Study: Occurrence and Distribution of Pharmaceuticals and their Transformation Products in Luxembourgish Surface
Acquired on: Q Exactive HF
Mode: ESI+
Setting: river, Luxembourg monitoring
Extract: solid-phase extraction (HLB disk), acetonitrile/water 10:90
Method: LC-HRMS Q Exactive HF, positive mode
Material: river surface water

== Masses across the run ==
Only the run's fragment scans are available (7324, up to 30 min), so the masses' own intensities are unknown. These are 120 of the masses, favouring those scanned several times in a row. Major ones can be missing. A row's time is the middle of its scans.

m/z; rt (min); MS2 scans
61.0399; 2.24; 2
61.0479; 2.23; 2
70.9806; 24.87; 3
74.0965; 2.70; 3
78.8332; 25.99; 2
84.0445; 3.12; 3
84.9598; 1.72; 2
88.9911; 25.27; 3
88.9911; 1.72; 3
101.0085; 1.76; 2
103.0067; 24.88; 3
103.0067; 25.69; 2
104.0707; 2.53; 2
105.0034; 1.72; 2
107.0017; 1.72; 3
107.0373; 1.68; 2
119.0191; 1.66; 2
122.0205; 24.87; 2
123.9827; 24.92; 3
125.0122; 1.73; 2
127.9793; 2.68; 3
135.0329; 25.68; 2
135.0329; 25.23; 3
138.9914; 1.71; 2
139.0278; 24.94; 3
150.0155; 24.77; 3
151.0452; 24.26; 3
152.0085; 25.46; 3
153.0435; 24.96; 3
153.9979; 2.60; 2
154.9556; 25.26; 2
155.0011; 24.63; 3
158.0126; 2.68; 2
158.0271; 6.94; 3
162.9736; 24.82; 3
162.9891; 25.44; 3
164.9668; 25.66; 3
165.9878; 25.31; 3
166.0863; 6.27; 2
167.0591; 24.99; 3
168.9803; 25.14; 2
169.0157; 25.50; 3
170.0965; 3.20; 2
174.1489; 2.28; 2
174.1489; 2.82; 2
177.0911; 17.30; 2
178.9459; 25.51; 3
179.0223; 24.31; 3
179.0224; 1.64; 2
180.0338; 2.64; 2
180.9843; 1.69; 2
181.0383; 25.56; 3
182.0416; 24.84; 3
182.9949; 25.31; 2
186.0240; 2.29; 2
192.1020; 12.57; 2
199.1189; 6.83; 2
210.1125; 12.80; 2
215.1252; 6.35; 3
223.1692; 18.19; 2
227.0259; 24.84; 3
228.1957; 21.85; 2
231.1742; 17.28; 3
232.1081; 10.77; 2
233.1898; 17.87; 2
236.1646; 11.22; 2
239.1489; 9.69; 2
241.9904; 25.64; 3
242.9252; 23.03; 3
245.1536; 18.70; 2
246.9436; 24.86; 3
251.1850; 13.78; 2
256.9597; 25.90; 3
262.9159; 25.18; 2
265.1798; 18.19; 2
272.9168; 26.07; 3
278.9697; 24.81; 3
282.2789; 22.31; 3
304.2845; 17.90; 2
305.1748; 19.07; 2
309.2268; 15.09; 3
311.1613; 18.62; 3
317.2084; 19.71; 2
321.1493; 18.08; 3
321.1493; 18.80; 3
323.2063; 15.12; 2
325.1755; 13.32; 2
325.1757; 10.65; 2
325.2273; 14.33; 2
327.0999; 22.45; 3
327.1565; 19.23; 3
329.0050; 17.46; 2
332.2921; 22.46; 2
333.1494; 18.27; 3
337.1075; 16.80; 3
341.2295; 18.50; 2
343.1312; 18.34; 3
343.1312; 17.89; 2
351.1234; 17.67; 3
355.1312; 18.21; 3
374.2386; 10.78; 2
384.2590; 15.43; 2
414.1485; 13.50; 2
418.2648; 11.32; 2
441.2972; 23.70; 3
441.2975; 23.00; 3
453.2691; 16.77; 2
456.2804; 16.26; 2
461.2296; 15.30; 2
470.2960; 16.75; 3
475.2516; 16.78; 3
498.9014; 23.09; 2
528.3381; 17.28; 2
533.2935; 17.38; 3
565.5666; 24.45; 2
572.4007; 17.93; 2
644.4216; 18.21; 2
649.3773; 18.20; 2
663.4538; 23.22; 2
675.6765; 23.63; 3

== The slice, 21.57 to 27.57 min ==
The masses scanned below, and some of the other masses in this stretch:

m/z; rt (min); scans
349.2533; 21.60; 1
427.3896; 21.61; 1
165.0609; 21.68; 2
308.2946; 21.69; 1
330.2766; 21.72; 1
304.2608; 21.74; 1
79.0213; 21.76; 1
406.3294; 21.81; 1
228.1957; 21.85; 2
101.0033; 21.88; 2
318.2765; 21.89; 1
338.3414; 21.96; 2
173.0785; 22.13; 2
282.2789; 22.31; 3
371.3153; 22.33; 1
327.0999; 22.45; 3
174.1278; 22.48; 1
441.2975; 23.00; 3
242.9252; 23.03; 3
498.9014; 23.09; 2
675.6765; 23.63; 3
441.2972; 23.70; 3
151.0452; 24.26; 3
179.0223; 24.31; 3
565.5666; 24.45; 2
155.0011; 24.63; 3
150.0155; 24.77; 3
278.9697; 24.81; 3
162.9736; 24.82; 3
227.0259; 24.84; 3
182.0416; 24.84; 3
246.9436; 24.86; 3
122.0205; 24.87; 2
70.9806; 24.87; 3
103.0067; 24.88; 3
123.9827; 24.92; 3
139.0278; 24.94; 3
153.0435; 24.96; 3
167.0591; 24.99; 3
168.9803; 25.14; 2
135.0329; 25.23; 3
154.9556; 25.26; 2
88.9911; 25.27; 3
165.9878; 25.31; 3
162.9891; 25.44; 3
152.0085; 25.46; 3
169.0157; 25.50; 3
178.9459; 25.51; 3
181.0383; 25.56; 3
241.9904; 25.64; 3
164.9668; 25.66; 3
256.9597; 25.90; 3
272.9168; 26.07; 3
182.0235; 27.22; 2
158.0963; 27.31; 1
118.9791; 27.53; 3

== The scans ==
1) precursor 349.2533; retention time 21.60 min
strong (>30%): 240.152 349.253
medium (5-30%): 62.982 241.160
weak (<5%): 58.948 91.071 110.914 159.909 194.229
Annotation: Formula candidates: C25H33O+, score 0.76. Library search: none.

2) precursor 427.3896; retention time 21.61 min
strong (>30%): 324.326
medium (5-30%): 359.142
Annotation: Ion C25H51N2O3+, likely [M+H]+ of C25H50N2O3; structure open.
Fragment ions:
  324.326 = C21H42NO+ (C4H9NO2 lost)
Ranked candidates for C25H50N2O3 [M+H]+:
  42% carboxymethyl-dimethyl-[3-(octadecanoylamino)propyl]azanium, CCCCCCCCCCCCCCCCCC(=O)NCCC[N+](C)(C)CC(=O)[O-]
  6% CC(C)CCCCCCCCCCCCCCC(=O)NCCC[N+](C)(C)CC(=O)[O-]
  3% CC(C)CCCCCCCCCCCCCCC(=O)NCCC[N+]1([O-])CCOCC1
  49% none of these

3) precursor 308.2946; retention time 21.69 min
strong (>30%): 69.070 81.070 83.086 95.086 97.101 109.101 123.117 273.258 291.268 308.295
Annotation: Tentatively the lipid FA 20:2 amide (C20H37NO, [M+H]+).
Fragment ions:
  69.070 = C5H9+
  81.070 = C6H9+
  83.086 = C6H11+
  95.086 = C7H11+
  97.101 = C7H13+
  109.101 = C8H13+ (C12H25NO lost)
  123.117 = C9H15+ (C11H23NO lost)
  273.258 = C20H33+ (H2O + NH3 lost)
  291.268 = C20H35O+ (NH3 lost)
  308.295 = C20H38NO+ precursor

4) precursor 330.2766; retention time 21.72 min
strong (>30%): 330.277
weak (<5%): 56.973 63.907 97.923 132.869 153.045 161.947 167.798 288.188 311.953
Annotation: Elutes with scan 3, and the two masses fit one molecule, C20H37NO, as [M+H]+ there and [M+Na]+ here. The ion is then C20H37NNaO+.

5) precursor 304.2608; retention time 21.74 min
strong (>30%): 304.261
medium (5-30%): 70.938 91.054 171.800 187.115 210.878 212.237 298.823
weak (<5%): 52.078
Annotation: Composition C18H35NNaO+; not identified further. This ion alone may not settle the call.

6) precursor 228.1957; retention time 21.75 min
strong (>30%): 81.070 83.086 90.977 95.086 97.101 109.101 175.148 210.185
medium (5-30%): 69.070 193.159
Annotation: Ion C13H26NO2+, likely [M+H]+ of C13H25NO2; structure open.
Fragment ions:
  69.070 = C5H9+ (C8H17NO2 lost)
  81.070 = C6H9+ (C7H17NO2 lost)
  83.086 = C6H11+ (C7H15NO2 lost)
  95.086 = C7H11+ (C6H15NO2 lost)
  97.101 = C7H13+ (C6H13NO2 lost)
  109.101 = C8H13+ (C5H13NO2 lost)
  175.148 = C13H19+ (2 H2O + NH3 lost)
  193.159 = C13H21O+ (H2O + NH3 lost)
  210.185 = C13H24NO+ (H2O lost)

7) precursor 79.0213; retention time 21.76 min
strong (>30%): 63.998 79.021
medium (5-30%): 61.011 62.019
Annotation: C2H6OS, seen as [M+H]+; assigned to Dimethyl sulfoxide, C[S+](C)[O-].
Fragment ions:
  61.011 = C2H5S+ (H2O lost)
  79.021 = C2H7OS+ precursor
Ranked candidates for C2H6OS [M+H]+:
  90% Dimethyl sulfoxide, C[S+](C)[O-]
  10% none of these

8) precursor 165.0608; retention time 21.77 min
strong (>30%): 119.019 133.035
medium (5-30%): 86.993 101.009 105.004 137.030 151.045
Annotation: Probably not a sample metabolite as such: magnesium adduct ion, MgC4H13O5+.

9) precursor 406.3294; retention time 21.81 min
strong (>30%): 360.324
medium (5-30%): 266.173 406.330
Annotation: Tentative composition C23H45NNaO3+.
Fragment ions:
  266.173 = C13H25NNaO3+ (C10H20 lost)
  360.324 = C22H43NNaO+ (CH2O2 lost)
  406.330 = C23H45NNaO3+ precursor

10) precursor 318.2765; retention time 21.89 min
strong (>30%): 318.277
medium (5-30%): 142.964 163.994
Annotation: Composition C19H37NNaO+; not identified further. This ion alone may not settle the call.

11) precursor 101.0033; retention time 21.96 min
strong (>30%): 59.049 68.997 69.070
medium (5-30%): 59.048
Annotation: Composition C2H6NaOS+; not identified further. This ion alone may not settle the call.

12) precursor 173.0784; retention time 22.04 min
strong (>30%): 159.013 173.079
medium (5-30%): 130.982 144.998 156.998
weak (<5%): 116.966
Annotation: Tentative composition C6H14NaO4+. This ion alone may not settle the call.

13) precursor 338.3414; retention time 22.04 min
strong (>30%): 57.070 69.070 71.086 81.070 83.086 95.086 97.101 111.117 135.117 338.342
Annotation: Ion C22H44NO+, likely [M+H]+ of C22H43NO; structure open. Likely class: Fatty Acyls.
Fragment ions:
  57.070 = C4H9+
  69.070 = C5H9+
  71.086 = C5H11+
  81.070 = C6H9+
  83.086 = C6H11+
  95.086 = C7H11+
  97.101 = C7H13+
  111.117 = C8H15+
  135.117 = C10H15+
  338.342 = C22H44NO+ precursor

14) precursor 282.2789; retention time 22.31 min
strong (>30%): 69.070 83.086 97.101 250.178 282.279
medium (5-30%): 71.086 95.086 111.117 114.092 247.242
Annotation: Composition C18H36NO+; not identified further.
Fragment ions:
  69.070 = C5H9+
  71.086 = C5H11+
  83.086 = C6H11+ (C12H25NO lost)
  95.086 = C7H11+ (C11H25NO lost)
  97.101 = C7H13+ (C11H23NO lost)
  111.117 = C8H15+ (C10H21NO lost)
  114.092 = C6H12NO+ (C12H24 lost)
  247.242 = C18H31+ (H2O + NH3 lost)
  282.279 = C18H36NO+ precursor

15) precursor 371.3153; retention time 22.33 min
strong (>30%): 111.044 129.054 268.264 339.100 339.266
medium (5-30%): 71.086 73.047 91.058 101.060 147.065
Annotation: Composition C22H43O4+; not identified further.

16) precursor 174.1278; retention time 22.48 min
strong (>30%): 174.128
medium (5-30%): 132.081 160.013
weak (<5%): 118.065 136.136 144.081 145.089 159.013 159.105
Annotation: [M+H]+ of C12H15N; best candidate, uncertain: 2,2,4-Trimethyl-1,2-dihydroquinoline, CC1=CC(C)(C)Nc2ccccc21.
Fragment ions:
  118.065 = C8H8N+ (C4H8 lost)
  132.081 = C9H10N+ (C3H6 lost)
  144.081 = C10H10N+ (C2H6 lost)
  145.089 = C10H11N+•
  159.105 = C11H13N+•
  174.128 = C12H16N+ precursor
Ranked candidates for C12H15N [M+H]+:
  68% 2,2,4-Trimethyl-1,2-dihydroquinoline, CC1=CC(C)(C)Nc2ccccc21
  32% none of these

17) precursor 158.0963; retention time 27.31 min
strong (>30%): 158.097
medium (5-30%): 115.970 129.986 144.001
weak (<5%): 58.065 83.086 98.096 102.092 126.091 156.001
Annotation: By mass alone: 58.065 C3H8N+. No formula scored well. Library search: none.

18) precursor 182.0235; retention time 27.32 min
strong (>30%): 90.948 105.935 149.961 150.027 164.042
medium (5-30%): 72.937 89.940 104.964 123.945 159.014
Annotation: Reads as inorganic or metal-containing ion.

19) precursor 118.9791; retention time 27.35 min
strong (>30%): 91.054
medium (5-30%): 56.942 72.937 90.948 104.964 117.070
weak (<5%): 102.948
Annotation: Losses from the precursor: C2H4 to 90.948. No formula scored well. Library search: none.

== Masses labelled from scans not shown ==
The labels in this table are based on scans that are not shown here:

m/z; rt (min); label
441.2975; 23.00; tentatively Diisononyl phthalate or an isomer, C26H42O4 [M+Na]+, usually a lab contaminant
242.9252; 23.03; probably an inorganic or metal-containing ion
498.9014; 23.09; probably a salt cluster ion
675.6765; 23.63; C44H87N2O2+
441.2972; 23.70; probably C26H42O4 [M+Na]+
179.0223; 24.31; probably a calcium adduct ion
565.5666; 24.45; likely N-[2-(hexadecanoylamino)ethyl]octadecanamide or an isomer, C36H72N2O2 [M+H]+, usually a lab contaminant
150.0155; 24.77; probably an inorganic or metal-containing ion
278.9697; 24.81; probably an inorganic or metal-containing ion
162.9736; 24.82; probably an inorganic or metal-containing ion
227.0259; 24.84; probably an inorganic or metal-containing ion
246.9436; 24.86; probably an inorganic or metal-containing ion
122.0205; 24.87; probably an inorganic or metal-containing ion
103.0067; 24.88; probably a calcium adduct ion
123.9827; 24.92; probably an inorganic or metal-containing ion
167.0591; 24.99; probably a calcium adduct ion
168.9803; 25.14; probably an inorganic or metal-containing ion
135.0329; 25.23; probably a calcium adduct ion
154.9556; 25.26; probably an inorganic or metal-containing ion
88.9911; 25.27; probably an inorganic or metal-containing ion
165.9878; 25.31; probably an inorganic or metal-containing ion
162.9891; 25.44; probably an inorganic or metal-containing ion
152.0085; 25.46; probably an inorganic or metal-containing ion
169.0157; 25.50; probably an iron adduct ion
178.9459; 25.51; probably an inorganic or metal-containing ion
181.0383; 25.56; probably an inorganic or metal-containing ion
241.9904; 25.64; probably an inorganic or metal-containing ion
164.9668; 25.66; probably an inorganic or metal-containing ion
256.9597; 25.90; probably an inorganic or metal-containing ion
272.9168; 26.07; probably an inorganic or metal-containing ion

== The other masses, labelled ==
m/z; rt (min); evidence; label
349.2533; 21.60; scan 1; no label
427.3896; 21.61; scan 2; probably C25H50N2O3 [M+H]+
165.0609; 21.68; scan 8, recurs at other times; probably a magnesium adduct ion (perhaps background, or a peak's tail)
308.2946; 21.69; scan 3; tentatively FA 20:2 amide, C20H37NO [M+H]+
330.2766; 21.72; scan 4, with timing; probably [M+Na]+ of the molecule that gives 308.2946 (tentatively FA 20:2 amide)
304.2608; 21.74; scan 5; probably C18H35NNaO+
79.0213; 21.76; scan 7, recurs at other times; Dimethyl sulfoxide, C2H6OS [M+H]+, usually a lab contaminant (perhaps background, or a peak's tail)
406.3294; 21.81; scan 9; tentatively C23H45NNaO3+
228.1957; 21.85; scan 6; probably C13H25NO2 [M+H]+
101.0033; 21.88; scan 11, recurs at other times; probably C2H6NaOS+ (perhaps background, or a peak's tail)
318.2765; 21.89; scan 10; probably C19H37NNaO+
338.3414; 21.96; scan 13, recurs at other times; probably C22H43NO [M+H]+ (perhaps background, or a peak's tail)
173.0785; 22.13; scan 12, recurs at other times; tentatively C6H14NaO4+ (perhaps background, or a peak's tail)
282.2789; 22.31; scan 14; C18H36NO+
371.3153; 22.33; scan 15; probably C22H43O4+
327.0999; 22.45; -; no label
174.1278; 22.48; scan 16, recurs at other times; tentatively 2,2,4-Trimethyl-1,2-dihydroquinoline, C12H15N [M+H]+, usually a lab contaminant (perhaps background, or a peak's tail)
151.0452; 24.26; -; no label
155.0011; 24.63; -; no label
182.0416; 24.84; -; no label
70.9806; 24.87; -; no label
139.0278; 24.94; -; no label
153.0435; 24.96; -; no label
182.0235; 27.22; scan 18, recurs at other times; probably an inorganic or metal-containing ion (perhaps background, or a peak's tail)
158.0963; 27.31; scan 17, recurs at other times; no label (perhaps background, or a peak's tail)
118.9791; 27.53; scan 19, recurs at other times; no label (perhaps background, or a peak's tail)

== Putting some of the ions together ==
- At 21.69 min, 2 masses probably come from one molecule, tentatively FA 20:2 amide (C20H37NO): 308.2946 [M+H]+ and 330.2766 [M+Na]+.